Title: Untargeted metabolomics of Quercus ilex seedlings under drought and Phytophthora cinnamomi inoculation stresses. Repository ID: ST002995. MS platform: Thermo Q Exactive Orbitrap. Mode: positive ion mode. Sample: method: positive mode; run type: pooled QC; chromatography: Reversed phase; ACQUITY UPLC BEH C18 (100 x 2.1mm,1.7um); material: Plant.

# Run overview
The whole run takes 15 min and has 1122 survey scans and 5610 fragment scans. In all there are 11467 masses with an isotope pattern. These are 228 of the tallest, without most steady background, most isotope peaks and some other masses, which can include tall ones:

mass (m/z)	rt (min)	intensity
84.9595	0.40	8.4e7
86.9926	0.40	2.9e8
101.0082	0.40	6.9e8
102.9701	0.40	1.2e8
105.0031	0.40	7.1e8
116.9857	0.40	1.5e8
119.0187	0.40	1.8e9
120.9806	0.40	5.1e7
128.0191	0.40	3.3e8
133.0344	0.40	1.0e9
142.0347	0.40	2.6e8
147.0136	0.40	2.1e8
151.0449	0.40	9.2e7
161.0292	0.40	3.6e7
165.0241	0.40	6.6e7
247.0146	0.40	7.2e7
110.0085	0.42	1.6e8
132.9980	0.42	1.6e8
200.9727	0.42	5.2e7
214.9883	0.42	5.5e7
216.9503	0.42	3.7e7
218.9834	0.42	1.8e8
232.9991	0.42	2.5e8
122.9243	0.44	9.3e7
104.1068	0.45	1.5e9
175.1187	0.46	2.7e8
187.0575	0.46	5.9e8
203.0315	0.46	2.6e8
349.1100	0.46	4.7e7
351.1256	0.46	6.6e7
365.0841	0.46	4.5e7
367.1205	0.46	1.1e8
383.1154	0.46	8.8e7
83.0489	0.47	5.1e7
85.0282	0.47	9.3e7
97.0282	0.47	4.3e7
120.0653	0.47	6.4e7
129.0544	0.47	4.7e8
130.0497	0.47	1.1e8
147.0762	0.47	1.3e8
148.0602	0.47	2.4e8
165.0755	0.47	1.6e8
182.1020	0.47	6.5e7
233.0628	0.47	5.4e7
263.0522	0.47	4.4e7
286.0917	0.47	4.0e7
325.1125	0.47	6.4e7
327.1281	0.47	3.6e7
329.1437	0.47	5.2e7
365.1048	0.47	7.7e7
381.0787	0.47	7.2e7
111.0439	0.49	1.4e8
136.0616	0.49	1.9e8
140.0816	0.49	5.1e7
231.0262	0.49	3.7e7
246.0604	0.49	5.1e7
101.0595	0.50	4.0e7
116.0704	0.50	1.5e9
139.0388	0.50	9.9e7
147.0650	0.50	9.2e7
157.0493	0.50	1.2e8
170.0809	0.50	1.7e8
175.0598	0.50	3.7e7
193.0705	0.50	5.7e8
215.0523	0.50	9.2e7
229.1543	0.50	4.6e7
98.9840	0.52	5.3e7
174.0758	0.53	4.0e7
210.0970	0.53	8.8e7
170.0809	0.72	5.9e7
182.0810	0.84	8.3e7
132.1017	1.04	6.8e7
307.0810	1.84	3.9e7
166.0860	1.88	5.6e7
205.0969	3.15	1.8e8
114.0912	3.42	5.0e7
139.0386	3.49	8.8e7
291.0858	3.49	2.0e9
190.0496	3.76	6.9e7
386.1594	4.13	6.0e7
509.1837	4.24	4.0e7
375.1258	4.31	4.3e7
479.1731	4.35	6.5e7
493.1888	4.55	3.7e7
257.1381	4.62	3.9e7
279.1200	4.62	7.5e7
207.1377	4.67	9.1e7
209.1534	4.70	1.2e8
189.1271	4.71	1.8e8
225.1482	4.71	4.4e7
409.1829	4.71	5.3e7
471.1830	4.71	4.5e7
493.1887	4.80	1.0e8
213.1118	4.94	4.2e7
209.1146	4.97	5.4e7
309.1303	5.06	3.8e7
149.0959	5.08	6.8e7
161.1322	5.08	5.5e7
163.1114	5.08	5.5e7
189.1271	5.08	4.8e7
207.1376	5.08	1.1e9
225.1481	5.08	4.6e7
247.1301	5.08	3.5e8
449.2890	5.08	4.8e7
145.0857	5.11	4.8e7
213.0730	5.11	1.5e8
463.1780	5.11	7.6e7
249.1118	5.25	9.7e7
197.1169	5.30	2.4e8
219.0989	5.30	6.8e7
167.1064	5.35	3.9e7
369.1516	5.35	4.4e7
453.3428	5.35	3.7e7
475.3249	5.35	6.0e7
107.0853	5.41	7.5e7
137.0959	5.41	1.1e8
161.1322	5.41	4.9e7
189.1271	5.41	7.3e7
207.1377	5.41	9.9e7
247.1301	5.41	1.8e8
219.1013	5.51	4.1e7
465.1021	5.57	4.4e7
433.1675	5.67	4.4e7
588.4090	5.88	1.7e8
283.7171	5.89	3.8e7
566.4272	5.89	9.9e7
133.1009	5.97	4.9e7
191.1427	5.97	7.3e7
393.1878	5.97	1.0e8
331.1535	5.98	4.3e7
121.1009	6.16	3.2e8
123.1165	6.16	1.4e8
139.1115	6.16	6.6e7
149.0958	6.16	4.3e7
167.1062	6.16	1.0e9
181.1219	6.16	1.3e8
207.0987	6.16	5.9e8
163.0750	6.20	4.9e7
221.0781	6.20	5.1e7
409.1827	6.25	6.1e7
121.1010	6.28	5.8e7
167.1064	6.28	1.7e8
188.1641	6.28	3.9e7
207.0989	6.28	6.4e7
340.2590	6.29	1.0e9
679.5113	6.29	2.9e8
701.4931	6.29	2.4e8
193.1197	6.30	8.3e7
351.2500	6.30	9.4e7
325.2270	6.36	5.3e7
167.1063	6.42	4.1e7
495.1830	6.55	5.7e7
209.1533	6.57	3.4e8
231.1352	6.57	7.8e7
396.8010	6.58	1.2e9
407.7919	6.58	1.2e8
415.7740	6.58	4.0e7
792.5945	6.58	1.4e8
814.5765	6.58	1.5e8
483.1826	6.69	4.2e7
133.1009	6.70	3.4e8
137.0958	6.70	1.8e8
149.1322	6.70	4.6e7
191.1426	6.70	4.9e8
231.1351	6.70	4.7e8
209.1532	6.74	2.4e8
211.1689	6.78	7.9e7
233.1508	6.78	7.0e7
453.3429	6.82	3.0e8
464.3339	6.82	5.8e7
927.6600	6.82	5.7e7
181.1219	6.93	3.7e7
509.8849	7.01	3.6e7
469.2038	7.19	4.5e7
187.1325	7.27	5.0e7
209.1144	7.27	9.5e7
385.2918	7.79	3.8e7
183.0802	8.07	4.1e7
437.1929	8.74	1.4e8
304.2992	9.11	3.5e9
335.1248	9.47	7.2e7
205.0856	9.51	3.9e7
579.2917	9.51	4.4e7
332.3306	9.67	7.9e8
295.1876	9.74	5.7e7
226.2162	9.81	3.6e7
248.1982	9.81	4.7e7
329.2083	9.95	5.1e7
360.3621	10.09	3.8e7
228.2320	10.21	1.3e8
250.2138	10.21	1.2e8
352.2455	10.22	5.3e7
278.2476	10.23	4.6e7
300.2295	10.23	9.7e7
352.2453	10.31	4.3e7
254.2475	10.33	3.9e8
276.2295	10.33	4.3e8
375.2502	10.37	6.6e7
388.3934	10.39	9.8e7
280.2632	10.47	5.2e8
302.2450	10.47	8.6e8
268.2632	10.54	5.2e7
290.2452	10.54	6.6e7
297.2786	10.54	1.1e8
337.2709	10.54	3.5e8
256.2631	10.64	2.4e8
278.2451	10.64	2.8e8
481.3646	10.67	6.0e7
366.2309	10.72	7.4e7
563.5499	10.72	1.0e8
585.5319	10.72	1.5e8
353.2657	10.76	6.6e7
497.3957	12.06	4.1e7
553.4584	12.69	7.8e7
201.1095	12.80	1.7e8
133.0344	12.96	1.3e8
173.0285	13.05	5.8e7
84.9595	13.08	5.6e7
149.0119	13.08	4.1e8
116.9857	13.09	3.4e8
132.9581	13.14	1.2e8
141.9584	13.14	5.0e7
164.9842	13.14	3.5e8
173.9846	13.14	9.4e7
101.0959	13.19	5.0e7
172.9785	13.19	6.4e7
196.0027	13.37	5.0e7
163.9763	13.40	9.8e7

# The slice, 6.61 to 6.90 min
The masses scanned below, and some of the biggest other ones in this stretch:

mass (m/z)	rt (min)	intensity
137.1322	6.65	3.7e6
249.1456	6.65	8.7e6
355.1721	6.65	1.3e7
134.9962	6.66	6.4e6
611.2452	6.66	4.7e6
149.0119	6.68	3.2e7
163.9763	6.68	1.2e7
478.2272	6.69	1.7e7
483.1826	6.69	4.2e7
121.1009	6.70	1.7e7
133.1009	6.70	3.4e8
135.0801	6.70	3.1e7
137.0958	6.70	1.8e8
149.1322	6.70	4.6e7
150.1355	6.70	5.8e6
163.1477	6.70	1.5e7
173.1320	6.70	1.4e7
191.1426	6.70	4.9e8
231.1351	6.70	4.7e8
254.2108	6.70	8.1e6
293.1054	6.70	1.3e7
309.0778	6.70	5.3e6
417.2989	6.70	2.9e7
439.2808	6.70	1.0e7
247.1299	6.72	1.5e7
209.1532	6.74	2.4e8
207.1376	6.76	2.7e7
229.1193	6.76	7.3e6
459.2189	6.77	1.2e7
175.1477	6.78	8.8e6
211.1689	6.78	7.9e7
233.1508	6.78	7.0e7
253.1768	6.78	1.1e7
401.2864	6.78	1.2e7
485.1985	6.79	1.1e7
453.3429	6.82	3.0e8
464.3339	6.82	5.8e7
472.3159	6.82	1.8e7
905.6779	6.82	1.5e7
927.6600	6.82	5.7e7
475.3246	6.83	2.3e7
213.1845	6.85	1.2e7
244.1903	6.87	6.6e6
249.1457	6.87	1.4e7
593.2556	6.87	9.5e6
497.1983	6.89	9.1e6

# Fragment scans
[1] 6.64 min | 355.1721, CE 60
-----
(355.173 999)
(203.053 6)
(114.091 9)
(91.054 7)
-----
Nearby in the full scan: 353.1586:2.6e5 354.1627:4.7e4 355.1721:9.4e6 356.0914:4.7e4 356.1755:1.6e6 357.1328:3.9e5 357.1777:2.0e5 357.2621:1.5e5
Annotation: Ion formula probably C16H28NaO7+. This scan alone may not settle the call. Estimated probability 0.80.
Peak assignments: 355.173: C16H28NaO7+ precursor; 203.053: C6H12NaO6+; 91.054: C7H7+
Structure candidates for C16H28O7 [M+Na]+, most likely first: CC1(C)C2CC(OC3OC(CO)C(O)C(O)C3O)C1(C)CC2O, p=0.07; CC(C)C1(OC2OC(CO)C(O)C(O)C2O)CC=C(CO)CC1, p=0.04; CC1(C)C2CC(O)C1(C)CC2OC1OC(CO)C(O)C(O)C1O, p=0.03; other, p=0.86

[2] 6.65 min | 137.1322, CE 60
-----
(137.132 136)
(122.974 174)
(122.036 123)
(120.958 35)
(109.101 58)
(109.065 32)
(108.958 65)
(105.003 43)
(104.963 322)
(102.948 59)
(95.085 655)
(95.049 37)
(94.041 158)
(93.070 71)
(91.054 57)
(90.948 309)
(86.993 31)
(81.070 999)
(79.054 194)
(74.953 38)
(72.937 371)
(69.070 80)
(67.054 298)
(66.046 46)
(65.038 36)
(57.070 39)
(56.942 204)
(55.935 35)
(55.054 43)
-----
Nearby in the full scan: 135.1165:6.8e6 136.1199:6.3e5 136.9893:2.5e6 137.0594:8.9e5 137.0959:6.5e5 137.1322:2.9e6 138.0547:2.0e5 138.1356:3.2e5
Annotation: Ion formula C10H17+; adduct and structure open. Estimated probability 1.00.
Peak assignments: 137.132: C10H17+ precursor; 109.101: C8H13+ loss of C2H4; 95.085: C7H11+ loss of C3H6; 93.070: C7H9+ loss of C3H8; 81.070: C6H9+ loss of C4H8; 79.054: C6H7+ loss of C4H10; 69.070: C5H9+ loss of C5H8; 67.054: C5H7+ loss of C5H10; 55.054: C4H7+ loss of C6H10
Structure candidates for C10H16 [M+H]+, most likely first: 3-Carene, CC1=CCC2C(C1)C2(C)C, p=0.06; Limonene, C=C(C)C1CC=C(C)CC1, p=0.04; CC1=CCC(C(C)C)C=C1, p=0.03; other, p=0.87

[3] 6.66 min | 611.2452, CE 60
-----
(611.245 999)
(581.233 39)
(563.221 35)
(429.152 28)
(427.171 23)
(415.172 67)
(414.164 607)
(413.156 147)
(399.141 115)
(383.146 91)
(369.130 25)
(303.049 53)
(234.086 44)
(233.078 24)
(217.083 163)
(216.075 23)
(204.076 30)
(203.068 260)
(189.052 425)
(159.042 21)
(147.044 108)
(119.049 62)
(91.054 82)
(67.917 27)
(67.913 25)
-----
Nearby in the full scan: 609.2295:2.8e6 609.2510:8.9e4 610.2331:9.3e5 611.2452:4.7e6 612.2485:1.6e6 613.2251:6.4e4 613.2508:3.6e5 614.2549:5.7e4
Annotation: C31H40NaO11+; most likely C31H40O11 as [M+Na]+. No structure assigned. Estimated probability 0.92. Class: Dibenzylbutane lignans.
Peak assignments: 611.245: C31H40NaO11+ precursor; 581.233: C30H38NaO10+ loss of CH2O; 429.152: C21H26NaO8+; 415.172: C21H28NaO7+; 414.164: C21H27NaO7+•; 413.156: C21H26NaO7+; 399.141: C20H24NaO7+; 383.146: C20H24NaO6+; 369.130: C19H22NaO6+; 303.049: C15H11O7+; 217.083: C11H14NaO3+; 203.068: C10H12NaO3+; 189.052: C9H10NaO3+; 147.044: C9H7O2+; 119.049: C8H7O+; 91.054: C7H7+

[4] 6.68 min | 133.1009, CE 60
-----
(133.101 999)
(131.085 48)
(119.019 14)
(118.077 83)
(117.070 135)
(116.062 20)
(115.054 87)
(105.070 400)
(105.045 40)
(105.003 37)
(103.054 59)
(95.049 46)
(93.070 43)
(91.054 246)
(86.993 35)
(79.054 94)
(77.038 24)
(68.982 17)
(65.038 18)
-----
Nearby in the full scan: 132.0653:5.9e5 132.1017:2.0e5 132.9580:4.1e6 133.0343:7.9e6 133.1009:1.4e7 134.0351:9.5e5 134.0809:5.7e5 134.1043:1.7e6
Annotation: Ion formula C10H13+; adduct and structure open. Estimated probability 1.00. Class: Benzene and substituted derivatives.
Peak assignments: 133.101: C10H13+ precursor; 118.077: C9H10+•; 117.070: C9H9+ loss of CH4; 105.070: C8H9+ loss of C2H4; 103.054: C8H7+ loss of C2H6; 93.070: C7H9+ loss of C3H4; 91.054: C7H7+ loss of C3H6; 79.054: C6H7+ loss of C4H6; 77.038: C6H5+ loss of C4H8; 65.038: C5H5+ loss of C5H8

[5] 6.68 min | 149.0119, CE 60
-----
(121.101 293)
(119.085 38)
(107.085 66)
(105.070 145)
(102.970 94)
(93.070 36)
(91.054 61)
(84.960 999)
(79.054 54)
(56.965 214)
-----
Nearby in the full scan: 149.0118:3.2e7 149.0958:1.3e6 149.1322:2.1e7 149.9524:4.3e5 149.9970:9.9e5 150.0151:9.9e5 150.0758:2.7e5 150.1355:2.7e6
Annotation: Reads as calcium adduct ion (CaC3H9O4+). Estimated probability 0.96.

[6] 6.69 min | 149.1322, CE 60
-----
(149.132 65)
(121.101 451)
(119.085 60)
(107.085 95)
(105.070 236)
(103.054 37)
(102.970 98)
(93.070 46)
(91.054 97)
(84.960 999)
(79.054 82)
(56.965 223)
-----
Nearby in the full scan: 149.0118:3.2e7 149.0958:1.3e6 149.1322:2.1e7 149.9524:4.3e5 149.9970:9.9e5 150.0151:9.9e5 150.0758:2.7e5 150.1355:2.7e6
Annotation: Ion formula probably C11H17+. Much of the strong signal is not assigned to this ion. The spectrum may be mixed.

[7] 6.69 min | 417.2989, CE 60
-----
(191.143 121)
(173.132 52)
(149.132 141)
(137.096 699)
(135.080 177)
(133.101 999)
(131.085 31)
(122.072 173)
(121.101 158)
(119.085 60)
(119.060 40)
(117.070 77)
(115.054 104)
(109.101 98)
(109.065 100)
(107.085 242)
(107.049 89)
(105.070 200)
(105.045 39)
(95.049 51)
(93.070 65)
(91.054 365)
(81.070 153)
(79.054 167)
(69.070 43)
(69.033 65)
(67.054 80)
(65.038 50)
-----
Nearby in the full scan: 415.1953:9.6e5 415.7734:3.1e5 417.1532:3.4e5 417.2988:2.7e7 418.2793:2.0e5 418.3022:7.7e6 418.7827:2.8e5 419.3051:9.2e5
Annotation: Ion formula C26H41O4+; adduct and structure open. Estimated probability 1.00.
Peak assignments: 191.143: C13H19O+; 173.132: C13H17+; 149.132: C11H17+; 137.096: C9H13O+; 135.080: C9H11O+; 133.101: C10H13+; 122.072: C8H10O+•; 121.101: C9H13+; 119.085: C9H11+; 117.070: C9H9+; 115.054: C9H7+; 109.101: C8H13+; 109.065: C7H9O+; 107.085: C8H11+; 107.049: C7H7O+; 105.070: C8H9+; 95.049: C6H7O+; 93.070: C7H9+; 91.054: C7H7+; 81.070: C6H9+; 79.054: C6H7+; 69.070: C5H9+; 69.033: C4H5O+; 67.054: C5H7+; 65.038: C5H5+

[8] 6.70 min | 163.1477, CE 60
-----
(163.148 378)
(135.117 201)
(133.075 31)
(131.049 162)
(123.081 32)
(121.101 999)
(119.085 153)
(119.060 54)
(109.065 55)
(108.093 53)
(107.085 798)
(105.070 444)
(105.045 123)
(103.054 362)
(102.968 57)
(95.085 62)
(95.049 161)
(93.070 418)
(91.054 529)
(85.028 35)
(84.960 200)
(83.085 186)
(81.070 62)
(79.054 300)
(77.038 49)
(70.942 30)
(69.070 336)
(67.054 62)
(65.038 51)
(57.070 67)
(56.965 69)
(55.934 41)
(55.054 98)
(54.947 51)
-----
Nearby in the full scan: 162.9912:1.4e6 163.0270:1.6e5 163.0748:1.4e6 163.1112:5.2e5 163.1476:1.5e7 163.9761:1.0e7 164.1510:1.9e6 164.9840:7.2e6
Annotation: Ion formula C12H19+; adduct and structure open. Estimated probability 1.00.
Peak assignments: 163.148: C12H19+ precursor; 135.117: C10H15+ loss of C2H4; 121.101: C9H13+ loss of C3H6; 119.085: C9H11+ loss of C3H8; 107.085: C8H11+ loss of C4H8; 105.070: C8H9+ loss of C4H10; 95.085: C7H11+ loss of C5H8; 93.070: C7H9+ loss of C5H10; 91.054: C7H7+ loss of C5H12; 83.085: C6H11+ loss of C6H8; 81.070: C6H9+ loss of C6H10; 79.054: C6H7+ loss of C6H12; 77.038: C6H5+ loss of C6H14; 69.070: C5H9+ loss of C7H10; 67.054: C5H7+ loss of C7H12; 65.038: C5H5+ loss of C7H14; 57.070: C4H9+; 55.054: C4H7+

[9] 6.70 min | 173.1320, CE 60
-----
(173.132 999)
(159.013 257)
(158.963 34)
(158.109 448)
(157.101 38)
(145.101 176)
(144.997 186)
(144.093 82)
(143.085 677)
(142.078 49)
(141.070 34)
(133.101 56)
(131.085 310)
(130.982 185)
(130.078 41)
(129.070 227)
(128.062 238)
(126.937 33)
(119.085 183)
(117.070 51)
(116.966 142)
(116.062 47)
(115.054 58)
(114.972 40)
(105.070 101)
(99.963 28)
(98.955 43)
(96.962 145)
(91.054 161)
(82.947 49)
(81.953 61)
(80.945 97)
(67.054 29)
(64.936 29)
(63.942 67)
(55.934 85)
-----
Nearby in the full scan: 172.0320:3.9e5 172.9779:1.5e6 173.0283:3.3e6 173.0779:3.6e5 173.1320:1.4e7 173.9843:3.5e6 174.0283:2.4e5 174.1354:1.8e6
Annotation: Ion formula C13H17+; adduct and structure open. Estimated probability 0.99.
Peak assignments: 173.132: C13H17+ precursor; 158.109: C12H14+•; 157.101: C12H13+ loss of CH4; 145.101: C11H13+ loss of C2H4; 144.093: C11H12+•; 143.085: C11H11+ loss of C2H6; 133.101: C10H13+ loss of C3H4; 131.085: C10H11+ loss of C3H6; 129.070: C10H9+ loss of C3H8; 119.085: C9H11+ loss of C4H6; 117.070: C9H9+ loss of C4H8; 115.054: C9H7+ loss of C4H10; 105.070: C8H9+ loss of C5H8; 91.054: C7H7+ loss of C6H10; 67.054: C5H7+

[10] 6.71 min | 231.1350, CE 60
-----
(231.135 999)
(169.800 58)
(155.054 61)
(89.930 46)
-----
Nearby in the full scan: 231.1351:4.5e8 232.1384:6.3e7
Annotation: Ion formula probably C13H20NaO2+. Another ion of the same compound would help confirm this.

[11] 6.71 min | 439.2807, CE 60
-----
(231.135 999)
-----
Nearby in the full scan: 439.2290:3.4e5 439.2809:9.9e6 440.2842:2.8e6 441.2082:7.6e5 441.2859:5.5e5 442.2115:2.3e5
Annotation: Ion formula C26H40NaO4+; adduct and structure open. Another ion of the same compound would help confirm this. Estimated probability 0.98.
Peak assignments: 231.135: C13H20NaO2+

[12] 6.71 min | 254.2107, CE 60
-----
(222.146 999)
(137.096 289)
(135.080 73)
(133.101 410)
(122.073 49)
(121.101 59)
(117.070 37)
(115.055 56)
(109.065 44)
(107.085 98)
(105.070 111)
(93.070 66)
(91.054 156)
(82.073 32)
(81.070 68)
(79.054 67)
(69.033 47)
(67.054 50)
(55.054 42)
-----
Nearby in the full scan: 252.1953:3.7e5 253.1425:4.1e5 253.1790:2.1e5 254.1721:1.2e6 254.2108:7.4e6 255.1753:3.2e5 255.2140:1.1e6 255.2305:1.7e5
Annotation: Ion formula probably C15H28NO2+.

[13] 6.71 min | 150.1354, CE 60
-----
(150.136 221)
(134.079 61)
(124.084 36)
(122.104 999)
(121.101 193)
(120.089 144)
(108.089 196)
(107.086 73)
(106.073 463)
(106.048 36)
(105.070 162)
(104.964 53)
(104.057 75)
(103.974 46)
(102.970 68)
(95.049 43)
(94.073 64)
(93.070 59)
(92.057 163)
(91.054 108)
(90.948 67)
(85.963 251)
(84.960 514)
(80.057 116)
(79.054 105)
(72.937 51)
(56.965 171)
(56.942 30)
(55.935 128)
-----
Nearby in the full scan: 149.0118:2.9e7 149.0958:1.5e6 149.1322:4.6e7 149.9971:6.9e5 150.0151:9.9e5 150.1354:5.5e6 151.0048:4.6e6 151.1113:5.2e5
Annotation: Ion formula probably C11H17+. The selected precursor is its M+1 isotope peak.

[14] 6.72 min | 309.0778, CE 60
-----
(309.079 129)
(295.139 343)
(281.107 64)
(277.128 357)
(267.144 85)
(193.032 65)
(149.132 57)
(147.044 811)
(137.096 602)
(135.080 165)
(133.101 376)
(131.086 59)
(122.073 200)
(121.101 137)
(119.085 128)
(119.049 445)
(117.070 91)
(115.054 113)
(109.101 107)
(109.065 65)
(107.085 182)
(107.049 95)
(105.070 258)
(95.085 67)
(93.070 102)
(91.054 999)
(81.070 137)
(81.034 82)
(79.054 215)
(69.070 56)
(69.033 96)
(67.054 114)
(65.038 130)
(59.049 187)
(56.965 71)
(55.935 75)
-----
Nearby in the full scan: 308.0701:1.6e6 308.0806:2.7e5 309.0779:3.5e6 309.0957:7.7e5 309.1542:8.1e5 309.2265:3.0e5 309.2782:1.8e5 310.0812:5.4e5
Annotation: Low-mass fragments fit 137.096 C9H13O+, 135.080 C9H11O+, 133.101 C10H13+, 131.086 C10H11+, 121.101 C9H13+, 119.085 C9H11+, 117.070 C9H9+, 115.054 C9H7+, 109.101 C8H13+, 109.065 C7H9O+, 107.085 C8H11+, 107.049 C7H7O+, 105.070 C8H9+, 95.085 C7H11+, 93.070 C7H9+, 91.054 C7H7+, 81.070 C6H9+, 81.034 C5H5O+, 79.054 C6H7+, 69.070 C5H9+, 69.033 C4H5O+, 67.054 C5H7+, 65.038 C5H5+, 59.049 C3H7O+. Commonly read as 91.054 (benzyl or tropylium), though other structures fit. Ranked ion formulas (unconfirmed): C15H17O5S+ 0.31.

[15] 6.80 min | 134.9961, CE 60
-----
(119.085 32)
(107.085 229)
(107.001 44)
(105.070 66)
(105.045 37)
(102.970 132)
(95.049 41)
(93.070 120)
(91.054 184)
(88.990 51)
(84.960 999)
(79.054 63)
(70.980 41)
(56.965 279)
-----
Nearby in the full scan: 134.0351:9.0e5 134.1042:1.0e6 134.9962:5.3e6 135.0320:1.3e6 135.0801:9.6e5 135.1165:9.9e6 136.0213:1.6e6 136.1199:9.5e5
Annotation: Reads as calcium adduct ion (CaC2H7O4+). Estimated probability 0.78. The spectrum may be mixed.

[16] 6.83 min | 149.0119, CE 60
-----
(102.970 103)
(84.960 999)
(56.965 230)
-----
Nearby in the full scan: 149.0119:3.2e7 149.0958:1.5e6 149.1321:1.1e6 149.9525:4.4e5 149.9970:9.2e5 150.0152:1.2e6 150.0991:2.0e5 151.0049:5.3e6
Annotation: Reads as calcium adduct ion (CaC3H9O4+). Estimated probability 0.96.

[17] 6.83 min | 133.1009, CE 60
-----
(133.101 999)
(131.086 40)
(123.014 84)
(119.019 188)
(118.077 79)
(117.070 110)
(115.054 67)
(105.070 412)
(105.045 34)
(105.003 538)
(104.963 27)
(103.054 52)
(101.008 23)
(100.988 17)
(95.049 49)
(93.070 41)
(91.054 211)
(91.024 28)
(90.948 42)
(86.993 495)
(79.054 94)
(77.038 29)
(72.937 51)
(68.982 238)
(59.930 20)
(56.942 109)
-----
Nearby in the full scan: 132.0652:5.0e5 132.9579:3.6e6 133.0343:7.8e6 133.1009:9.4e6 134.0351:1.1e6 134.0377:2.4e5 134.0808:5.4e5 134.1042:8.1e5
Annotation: Ion formula C10H13+; adduct and structure open. Another ion of the same compound would help confirm this. The spectrum may be mixed.

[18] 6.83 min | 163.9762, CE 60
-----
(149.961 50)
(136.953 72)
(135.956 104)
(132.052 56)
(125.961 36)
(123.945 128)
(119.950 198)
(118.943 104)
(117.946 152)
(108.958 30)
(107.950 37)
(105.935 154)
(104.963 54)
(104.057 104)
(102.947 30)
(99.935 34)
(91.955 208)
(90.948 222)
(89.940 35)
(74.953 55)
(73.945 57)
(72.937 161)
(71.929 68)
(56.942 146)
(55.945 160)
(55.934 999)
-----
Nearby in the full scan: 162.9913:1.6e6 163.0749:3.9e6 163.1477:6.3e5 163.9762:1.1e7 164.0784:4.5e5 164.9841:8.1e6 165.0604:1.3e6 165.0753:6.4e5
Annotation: Likely inorganic or metal-containing ion. Estimated probability 0.80.

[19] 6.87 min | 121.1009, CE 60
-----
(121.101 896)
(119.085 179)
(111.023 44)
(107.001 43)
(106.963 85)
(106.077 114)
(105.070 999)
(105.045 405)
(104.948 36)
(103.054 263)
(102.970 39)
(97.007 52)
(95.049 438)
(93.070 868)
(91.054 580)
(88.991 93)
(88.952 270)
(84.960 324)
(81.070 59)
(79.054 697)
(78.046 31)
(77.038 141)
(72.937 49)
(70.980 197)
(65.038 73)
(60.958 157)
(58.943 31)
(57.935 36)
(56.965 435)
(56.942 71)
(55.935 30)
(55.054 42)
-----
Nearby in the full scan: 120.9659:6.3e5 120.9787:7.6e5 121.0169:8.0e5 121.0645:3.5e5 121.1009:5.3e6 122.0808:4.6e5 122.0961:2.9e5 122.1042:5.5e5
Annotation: Ion formula C9H13+; adduct and structure open. This scan alone may not settle the call. Estimated probability 0.97.
Peak assignments: 121.101: C9H13+ precursor; 106.077: C8H10+•; 105.070: C8H9+ loss of CH4; 93.070: C7H9+ loss of C2H4; 91.054: C7H7+ loss of C2H6; 81.070: C6H9+ loss of C3H4; 79.054: C6H7+ loss of C3H6; 77.038: C6H5+ loss of C3H8; 65.038: C5H5+ loss of C4H8; 55.054: C4H7+ loss of C5H6
Structure candidates for C9H14O [M+H-H2O]+, most likely first: 2,4,6-trimethylcyclohexa-2,4-dien-1-ol, CC1=CC(C)C(O)C(C)=C1, p=0.13; 4,6,6-trimethylcyclohexa-2,4-dien-1-ol, CC1=CC(C)(C)C(O)C=C1, p=0.08; 1,4,6-trimethylcyclohexa-2,4-dien-1-ol, CC1=CC(C)C(C)(O)C=C1, p=0.04; 1,2,3,4-tetramethylcyclopenta-2,4-dien-1-ol, CC1=CC(C)(O)C(C)=C1C, p=0.03; other, p=0.72

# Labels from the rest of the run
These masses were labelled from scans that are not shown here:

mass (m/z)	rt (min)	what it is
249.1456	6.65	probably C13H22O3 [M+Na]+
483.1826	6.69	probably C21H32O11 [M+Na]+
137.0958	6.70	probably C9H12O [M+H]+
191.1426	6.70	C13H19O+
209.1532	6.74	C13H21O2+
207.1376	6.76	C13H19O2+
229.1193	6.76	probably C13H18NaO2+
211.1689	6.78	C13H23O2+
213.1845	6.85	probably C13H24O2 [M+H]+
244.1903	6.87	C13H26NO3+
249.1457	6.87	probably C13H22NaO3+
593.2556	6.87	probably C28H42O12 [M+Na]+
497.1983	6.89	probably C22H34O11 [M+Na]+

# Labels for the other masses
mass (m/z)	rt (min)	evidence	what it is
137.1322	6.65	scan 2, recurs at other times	C10H17+ (perhaps background, or a peak's tail)
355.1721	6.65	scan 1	tentatively C16H28NaO7+
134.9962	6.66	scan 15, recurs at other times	probably a calcium adduct ion (perhaps background, or a peak's tail)
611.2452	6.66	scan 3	probably C31H40O11 [M+Na]+
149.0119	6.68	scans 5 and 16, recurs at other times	probably a calcium adduct ion (perhaps background, or a peak's tail)
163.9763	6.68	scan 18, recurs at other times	probably an inorganic or metal-containing ion (perhaps background, or a peak's tail)
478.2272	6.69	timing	probably [M+NH4]+ of the molecule that gives 483.1826 (C21H32O11)
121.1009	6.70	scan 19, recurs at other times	probably C9H13+ (perhaps background, or a peak's tail)
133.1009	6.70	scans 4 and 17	C10H13+
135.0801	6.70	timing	probably an in-source fragment of the molecule that gives 417.2989 (C26H41O4+)
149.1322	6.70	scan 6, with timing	C11H17+, probably an in-source fragment of the molecule that gives 417.2989 (C26H41O4+)
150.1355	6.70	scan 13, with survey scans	probably an isotope peak of 149.1322
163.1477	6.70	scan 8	C12H19+
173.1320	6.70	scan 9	C13H17+
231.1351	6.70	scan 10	tentatively C13H20NaO2+
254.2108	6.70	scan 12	tentatively C15H28NO2+
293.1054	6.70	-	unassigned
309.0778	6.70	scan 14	unassigned
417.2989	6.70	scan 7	C26H41O4+
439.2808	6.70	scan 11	probably C26H40NaO4+
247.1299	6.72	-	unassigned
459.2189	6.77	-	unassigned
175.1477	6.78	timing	probably [M+H-2H2O]+ of the molecule that gives 211.1689 (C13H22O2)
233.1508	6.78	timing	probably [M+Na]+ of the molecule that gives 211.1689 (C13H22O2)
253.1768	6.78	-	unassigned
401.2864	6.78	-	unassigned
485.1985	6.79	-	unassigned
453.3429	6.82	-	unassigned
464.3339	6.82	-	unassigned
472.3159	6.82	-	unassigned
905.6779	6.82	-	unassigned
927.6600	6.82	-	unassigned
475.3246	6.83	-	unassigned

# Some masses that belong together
- At 6.69 min, 2 masses probably come from one molecule, C21H32O11: 483.1826 [M+Na]+ and 478.2272 [M+NH4]+.
- At 6.78 min, 3 masses probably come from one molecule, C13H22O2: 211.1689 [M+H]+, 233.1508 [M+Na]+ and 175.1477 [M+H-2H2O]+.